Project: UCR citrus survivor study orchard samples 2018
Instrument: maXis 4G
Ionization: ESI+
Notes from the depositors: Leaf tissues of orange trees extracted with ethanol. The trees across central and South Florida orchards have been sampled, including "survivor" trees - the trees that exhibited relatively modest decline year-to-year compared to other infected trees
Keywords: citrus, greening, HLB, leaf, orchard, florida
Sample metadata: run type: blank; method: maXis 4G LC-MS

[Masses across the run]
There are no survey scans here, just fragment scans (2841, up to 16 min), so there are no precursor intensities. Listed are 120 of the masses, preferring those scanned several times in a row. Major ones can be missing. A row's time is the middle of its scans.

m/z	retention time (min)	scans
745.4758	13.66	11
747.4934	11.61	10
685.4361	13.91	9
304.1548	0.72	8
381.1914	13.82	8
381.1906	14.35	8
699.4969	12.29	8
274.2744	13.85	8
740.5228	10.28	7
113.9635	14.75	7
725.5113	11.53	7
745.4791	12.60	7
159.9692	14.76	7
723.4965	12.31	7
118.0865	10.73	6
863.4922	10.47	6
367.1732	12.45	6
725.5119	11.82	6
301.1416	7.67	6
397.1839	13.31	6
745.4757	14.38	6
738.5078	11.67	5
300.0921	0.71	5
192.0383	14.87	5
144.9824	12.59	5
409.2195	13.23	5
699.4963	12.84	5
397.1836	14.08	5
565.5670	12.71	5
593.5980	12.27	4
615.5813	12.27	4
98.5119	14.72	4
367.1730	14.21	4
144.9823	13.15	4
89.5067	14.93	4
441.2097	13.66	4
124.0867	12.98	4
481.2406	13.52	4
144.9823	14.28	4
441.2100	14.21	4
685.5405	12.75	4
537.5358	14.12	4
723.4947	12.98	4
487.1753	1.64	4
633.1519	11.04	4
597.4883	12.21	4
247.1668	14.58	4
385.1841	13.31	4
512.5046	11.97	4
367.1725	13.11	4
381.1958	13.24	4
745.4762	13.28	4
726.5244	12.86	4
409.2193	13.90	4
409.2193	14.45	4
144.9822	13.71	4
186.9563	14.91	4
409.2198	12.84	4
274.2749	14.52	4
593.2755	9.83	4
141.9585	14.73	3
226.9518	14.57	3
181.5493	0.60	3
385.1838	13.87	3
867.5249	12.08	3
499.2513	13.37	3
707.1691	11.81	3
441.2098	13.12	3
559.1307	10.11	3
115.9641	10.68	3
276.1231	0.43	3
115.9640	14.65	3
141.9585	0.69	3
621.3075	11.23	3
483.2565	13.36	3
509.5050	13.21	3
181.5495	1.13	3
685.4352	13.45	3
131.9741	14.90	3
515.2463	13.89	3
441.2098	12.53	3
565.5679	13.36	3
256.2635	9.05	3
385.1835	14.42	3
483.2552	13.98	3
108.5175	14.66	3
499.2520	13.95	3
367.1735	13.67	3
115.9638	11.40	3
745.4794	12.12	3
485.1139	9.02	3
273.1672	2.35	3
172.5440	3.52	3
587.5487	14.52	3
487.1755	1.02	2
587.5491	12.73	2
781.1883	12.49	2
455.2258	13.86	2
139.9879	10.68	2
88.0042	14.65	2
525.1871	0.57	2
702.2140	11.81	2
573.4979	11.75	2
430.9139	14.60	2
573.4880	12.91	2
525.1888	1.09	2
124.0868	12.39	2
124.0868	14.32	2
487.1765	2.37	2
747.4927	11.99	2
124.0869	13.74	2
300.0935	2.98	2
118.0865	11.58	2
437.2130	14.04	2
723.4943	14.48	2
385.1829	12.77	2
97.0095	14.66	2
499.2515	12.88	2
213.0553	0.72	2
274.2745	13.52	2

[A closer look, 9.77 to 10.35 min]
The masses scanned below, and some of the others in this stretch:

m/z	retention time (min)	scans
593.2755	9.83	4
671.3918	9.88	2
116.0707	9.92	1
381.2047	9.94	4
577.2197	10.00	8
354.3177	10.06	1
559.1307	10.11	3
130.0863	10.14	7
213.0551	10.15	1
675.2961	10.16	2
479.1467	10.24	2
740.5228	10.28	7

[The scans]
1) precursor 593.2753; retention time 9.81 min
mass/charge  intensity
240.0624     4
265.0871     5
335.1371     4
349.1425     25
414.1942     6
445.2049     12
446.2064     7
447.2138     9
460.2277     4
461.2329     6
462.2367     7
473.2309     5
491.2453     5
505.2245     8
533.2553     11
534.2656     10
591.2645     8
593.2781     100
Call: Ion formula probably C35H37N4O5+. A better scan would help confirm this.
Peaks: m/z 240.0624 C9H10N3O5+; m/z 265.0871 C17H13O3+; m/z 335.1371 C20H19N2O3+; m/z 349.1425 C22H21O4+; m/z 445.2049 C31H27NO2+•; m/z 446.2064 C26H28N3O4+; m/z 460.2277 C32H30NO2+; m/z 461.2329 C30H29N4O+; m/z 462.2367 C27H32N3O4+; m/z 491.2453 C31H31N4O2+; m/z 505.2245 C31H29N4O3+ loss of C4H8O2; m/z 533.2553 C33H33N4O3+ loss of C2H4O2; m/z 593.2781 C35H37N4O5+ (precursor)

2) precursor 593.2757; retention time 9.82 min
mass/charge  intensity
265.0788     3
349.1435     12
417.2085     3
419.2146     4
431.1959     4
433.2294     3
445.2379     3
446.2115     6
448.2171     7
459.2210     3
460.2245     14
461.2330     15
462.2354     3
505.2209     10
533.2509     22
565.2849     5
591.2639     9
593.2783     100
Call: Ion formula probably C35H37N4O5+. A better scan would help confirm this.
Peaks: m/z 431.1959 C26H27N2O4+; m/z 433.2294 C30H29N2O+; m/z 446.2115 C31H28NO2+; m/z 459.2210 C32H29NO2+•; m/z 461.2330 C30H29N4O+; m/z 505.2209 C31H29N4O3+ loss of C4H8O2; m/z 593.2783 C35H37N4O5+ (precursor)

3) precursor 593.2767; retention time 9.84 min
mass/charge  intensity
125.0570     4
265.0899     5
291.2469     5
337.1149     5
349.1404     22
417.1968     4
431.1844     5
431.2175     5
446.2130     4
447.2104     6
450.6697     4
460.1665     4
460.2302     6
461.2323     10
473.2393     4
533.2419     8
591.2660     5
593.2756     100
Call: Ion formula probably C35H37N4O5+. A better scan would help confirm this.
Peaks: m/z 349.1404 C20H19N3O3+•; m/z 417.1968 C29H25N2O+; m/z 446.2130 C31H28NO2+; m/z 460.1665 C29H22N3O3+; m/z 533.2419 C34H33N2O4+ loss of CH4N2O; m/z 593.2756 C35H37N4O5+ (precursor)

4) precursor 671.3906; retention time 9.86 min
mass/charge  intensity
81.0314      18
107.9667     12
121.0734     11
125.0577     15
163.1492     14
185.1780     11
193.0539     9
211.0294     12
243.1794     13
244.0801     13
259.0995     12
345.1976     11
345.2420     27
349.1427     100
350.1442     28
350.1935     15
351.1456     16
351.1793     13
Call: Likely formula C38H50N6O5 ([M+H]+, ion C38H51N6O5+). A better scan would help confirm this.
Peaks: m/z 81.0314 C3H3N3+•; m/z 244.0801 C8H12N4O5+•; m/z 259.0995 C18H13NO+•; m/z 345.1976 C23H25N2O+; m/z 345.2420 C22H33O3+; m/z 350.1935 C17H26N4O4+•; m/z 351.1456 C19H19N4O3+; m/z 351.1793 C17H25N3O5+•

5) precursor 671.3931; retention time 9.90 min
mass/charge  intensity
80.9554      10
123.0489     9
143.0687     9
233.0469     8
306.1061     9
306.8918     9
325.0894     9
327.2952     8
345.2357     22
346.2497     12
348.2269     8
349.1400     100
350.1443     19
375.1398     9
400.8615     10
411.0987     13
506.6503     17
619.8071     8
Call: Likely formula C38H50N6O5 ([M+H]+, ion C38H51N6O5+). A better scan would help confirm this.
Peaks: m/z 346.2497 C20H32N3O2+; m/z 348.2269 C19H30N3O3+; m/z 349.1400 C18H17N6O2+; m/z 375.1398 C16H19N6O5+

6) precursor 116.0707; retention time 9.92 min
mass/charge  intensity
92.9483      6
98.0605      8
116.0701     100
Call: Likely formula C5H9NO2 ([M+H]+, ion C5H10NO2+). A better scan would help confirm this.
Peaks: m/z 98.0605 C5H8NO+ loss of H2O; m/z 116.0701 C5H10NO2+ (precursor)

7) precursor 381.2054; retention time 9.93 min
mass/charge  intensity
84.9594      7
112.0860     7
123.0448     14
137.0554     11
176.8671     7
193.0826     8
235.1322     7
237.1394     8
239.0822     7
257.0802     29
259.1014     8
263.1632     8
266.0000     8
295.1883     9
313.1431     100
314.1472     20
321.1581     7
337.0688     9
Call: Likely formula C24H28O4 ([M+H]+, ion C24H29O4+). A better scan would help confirm this.
Peaks: m/z 123.0448 C7H7O2+; m/z 235.1322 C14H19O3+; m/z 257.0802 C15H13O4+; m/z 263.1632 C16H23O3+; m/z 313.1431 C19H21O4+ loss of C5H8

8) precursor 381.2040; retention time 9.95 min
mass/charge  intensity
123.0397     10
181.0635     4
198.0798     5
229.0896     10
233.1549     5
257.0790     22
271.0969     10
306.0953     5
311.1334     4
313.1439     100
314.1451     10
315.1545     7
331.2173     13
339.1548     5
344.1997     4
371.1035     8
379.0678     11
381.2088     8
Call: Likely formula C24H28O4 ([M+H]+, ion C24H29O4+). A better scan would help confirm this.
Peaks: m/z 271.0969 C16H15O4+; m/z 313.1439 C19H21O4+ loss of C5H8; m/z 381.2088 C24H29O4+ (precursor)

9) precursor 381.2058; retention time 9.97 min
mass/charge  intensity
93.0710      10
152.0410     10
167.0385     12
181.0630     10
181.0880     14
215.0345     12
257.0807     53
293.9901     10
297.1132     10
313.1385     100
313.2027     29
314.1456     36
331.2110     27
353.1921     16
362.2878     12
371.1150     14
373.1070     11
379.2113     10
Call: Ion formula C24H29O4+; adduct and structure open. A better scan would help confirm this. Some main peaks are unassigned, so the spectrum may be mixed.

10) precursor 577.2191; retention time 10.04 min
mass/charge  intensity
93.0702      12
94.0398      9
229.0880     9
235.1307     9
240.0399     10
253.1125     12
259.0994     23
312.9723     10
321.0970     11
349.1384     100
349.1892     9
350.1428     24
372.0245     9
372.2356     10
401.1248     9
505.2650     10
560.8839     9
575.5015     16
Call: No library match. Formula: undetermined. Precursor loses C12H20O10 to 253.1125. Fragments with one fitting formula: 94.0398 C4H4N3+, 93.0702 C7H9+.

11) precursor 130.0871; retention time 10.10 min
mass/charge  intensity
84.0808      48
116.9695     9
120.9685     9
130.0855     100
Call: Ion formula probably C6H12NO2+. A better scan would help confirm this.
Peaks: m/z 84.0808 C5H10N+ loss of CH2O2; m/z 130.0855 C6H12NO2+ (precursor)

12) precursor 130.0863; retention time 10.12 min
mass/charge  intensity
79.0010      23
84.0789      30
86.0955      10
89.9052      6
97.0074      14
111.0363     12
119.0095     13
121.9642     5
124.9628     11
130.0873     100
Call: Likely formula C6H11NO2 ([M+H]+, ion C6H12NO2+).

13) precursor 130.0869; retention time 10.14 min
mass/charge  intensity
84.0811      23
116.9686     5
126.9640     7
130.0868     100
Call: Ion formula probably C6H12NO2+.
Peaks: m/z 84.0811 C5H10N+ loss of CH2O2; m/z 130.0868 C6H12NO2+ (precursor)

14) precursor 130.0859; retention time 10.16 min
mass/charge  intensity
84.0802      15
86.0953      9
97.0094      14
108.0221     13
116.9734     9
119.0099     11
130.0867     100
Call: Likely formula C6H11NO2 ([M+H]+, ion C6H12NO2+).

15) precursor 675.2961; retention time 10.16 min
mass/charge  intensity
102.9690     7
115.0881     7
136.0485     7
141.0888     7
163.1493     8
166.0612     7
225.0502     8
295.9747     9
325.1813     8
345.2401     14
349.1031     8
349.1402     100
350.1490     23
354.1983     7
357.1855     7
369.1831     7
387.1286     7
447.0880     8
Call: Likely formula C20H22O4 ([2M+Na]+, ion C40H44NaO8+). This ion alone may not settle the call.
Peaks: m/z 141.0888 C6H14NaO2+; m/z 325.1813 C21H25O3+; m/z 345.2401 C20H34NaO3+; m/z 349.1031 C19H18NaO5+; m/z 349.1402 C20H22NaO4+; m/z 350.1490 C20H23NaO4+•; m/z 357.1855 C25H25O2+

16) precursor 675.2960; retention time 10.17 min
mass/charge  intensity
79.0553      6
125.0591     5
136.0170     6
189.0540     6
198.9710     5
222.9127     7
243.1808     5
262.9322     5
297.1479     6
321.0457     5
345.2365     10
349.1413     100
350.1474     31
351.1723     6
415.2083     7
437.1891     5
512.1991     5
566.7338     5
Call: Likely formula C20H22O4 ([2M+Na]+, ion C40H44NaO8+). This ion alone may not settle the call.
Peaks: m/z 125.0591 C7H9O2+; m/z 189.0540 C11H9O3+; m/z 297.1479 C19H21O3+; m/z 415.2083 C22H32NaO6+; m/z 437.1891 C31H26NaO+

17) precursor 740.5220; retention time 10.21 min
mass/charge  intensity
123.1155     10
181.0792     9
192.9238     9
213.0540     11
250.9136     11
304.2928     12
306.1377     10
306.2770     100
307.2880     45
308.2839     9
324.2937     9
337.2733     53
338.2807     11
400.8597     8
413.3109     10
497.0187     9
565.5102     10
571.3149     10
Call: Ion formula C41H75NO8P+; adduct and structure open.

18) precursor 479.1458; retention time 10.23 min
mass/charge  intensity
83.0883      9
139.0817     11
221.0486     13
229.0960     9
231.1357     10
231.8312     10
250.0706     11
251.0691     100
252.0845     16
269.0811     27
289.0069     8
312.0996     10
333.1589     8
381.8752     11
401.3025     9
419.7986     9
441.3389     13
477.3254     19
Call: Ion formula C28H24NaO6+; adduct and structure open. A better scan would help confirm this.
Peaks: m/z 251.0691 C16H11O3+; m/z 269.0811 C16H13O4+; m/z 312.0996 C18H16O5+•

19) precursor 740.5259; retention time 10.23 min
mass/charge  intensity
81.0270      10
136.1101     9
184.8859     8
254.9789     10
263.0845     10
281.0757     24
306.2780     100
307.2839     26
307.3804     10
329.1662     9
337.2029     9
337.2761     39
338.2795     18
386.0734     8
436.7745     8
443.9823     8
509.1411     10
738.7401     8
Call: Tentatively LNAPE 18:2/N-18:2, CCCCCC=CCC=CCCCCCCCC(=O)NCCOP(=O)(O)OCC(O)COC(=O)CCCCCCCC=CCC=CCCCCC or a related isomer (C41H74NO8P, [M+H]+). A better scan would help confirm this.
Peaks: m/z 263.0845 C21H11+; m/z 306.2780 C20H36NO+; m/z 337.2761 C24H35N+•
Structure candidates for C41H74NO8P [M+H]+, most likely first: LNAPE 18:2/N-18:2, CCCCCC=CCC=CCCCCCCCC(=O)NCCOP(=O)(O)OCC(O)COC(=O)CCCCCCCC=CCC=CCCCCC (0.33); CCCCCC=CCC=CCCCCCCCC(=O)NCCOP(=O)(O)OCC(O)COC(=O)CCCCCCCC=CC=CCCCCCC (0.17); other (0.50)

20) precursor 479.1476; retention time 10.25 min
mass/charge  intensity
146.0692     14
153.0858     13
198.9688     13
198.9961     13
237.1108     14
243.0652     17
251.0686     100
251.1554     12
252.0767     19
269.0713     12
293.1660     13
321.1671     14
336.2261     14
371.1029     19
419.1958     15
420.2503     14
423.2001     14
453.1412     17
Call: Ion formula C28H24NaO6+; adduct and structure open. A better scan would help confirm this.

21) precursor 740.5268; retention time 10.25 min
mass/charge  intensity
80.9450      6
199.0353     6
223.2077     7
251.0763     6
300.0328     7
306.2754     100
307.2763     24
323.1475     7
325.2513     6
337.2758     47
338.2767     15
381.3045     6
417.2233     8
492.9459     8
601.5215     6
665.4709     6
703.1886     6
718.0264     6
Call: Ion formula C41H75NO8P+; adduct and structure open. A better scan would help confirm this. Some main peaks are unassigned, so the spectrum may be mixed.

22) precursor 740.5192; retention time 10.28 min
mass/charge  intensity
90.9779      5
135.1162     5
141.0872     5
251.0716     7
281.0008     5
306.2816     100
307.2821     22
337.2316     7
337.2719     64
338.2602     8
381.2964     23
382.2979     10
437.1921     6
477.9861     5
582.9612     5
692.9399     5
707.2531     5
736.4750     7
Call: Ion formula C41H75NO8P+; adduct and structure open. A better scan would help confirm this.

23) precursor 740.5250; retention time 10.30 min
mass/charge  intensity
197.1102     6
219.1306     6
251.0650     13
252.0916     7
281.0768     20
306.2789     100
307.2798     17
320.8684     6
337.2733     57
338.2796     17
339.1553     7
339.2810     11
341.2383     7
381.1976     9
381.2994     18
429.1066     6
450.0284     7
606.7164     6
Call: Ion formula probably C41H75NO8P+. Likely class: Glycerophospholipids.
Peaks: m/z 281.0768 C10H18O7P+; m/z 306.2789 C20H36NO+; m/z 337.2733 C21H37O3+; m/z 339.1553 C14H28O7P+; m/z 381.2994 C23H41O4+

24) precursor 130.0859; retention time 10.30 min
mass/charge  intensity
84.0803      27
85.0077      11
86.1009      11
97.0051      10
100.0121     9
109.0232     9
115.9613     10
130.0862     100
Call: Likely formula C6H11NO2 ([M+H]+, ion C6H12NO2+).

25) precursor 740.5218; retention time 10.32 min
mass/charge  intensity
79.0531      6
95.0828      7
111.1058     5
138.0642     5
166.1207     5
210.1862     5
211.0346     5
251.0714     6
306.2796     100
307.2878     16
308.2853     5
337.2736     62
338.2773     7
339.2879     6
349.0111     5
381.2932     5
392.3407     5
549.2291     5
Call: [M+H]+ of C41H74NO8P; probably LNAPE 18:2/N-18:2, CCCCCC=CCC=CCCCCCCCC(=O)NCCOP(=O)(O)OCC(O)COC(=O)CCCCCCCC=CCC=CCCCCC or a near isomer. Likely class: Glycerophospholipids.
Peaks: m/z 210.1862 C13H24NO+; m/z 251.0714 C16H11O3+; m/z 306.2796 C20H36NO+; m/z 337.2736 C21H37O3+; m/z 339.2879 C21H39O3+
Structure candidates for C41H74NO8P [M+H]+, most likely first: LNAPE 18:2/N-18:2, CCCCCC=CCC=CCCCCCCCC(=O)NCCOP(=O)(O)OCC(O)COC(=O)CCCCCCCC=CCC=CCCCCC (0.40); CCCCCC=CCC=CCCCCCCCC(=O)NCCOP(=O)(O)OCC(O)COC(=O)CCCCCCCC=CC=CCCCCCC (0.22); other (0.38)

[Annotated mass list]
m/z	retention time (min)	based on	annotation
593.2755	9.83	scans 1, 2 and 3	tentatively C35H37N4O5+
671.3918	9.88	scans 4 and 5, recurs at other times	probably C38H50N6O5 [M+H]+ (perhaps background, or a peak's tail)
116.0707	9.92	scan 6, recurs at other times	probably C5H9NO2 [M+H]+ (perhaps background, or a peak's tail)
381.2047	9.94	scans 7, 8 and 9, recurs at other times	probably C24H28O4 [M+H]+ (perhaps background, or a peak's tail)
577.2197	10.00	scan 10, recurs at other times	unassigned (perhaps background, or a peak's tail)
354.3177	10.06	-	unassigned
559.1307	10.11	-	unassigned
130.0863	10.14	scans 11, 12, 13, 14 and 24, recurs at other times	probably C6H11NO2 [M+H]+ (perhaps background, or a peak's tail)
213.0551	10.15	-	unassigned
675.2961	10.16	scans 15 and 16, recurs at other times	probably C20H22O4 [2M+Na]+ (perhaps background, or a peak's tail)
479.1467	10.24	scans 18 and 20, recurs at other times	probably C28H24NaO6+ (perhaps background, or a peak's tail)
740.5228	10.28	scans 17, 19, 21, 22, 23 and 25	likely LNAPE 18:2/N-18:2 or an isomer, C41H74NO8P [M+H]+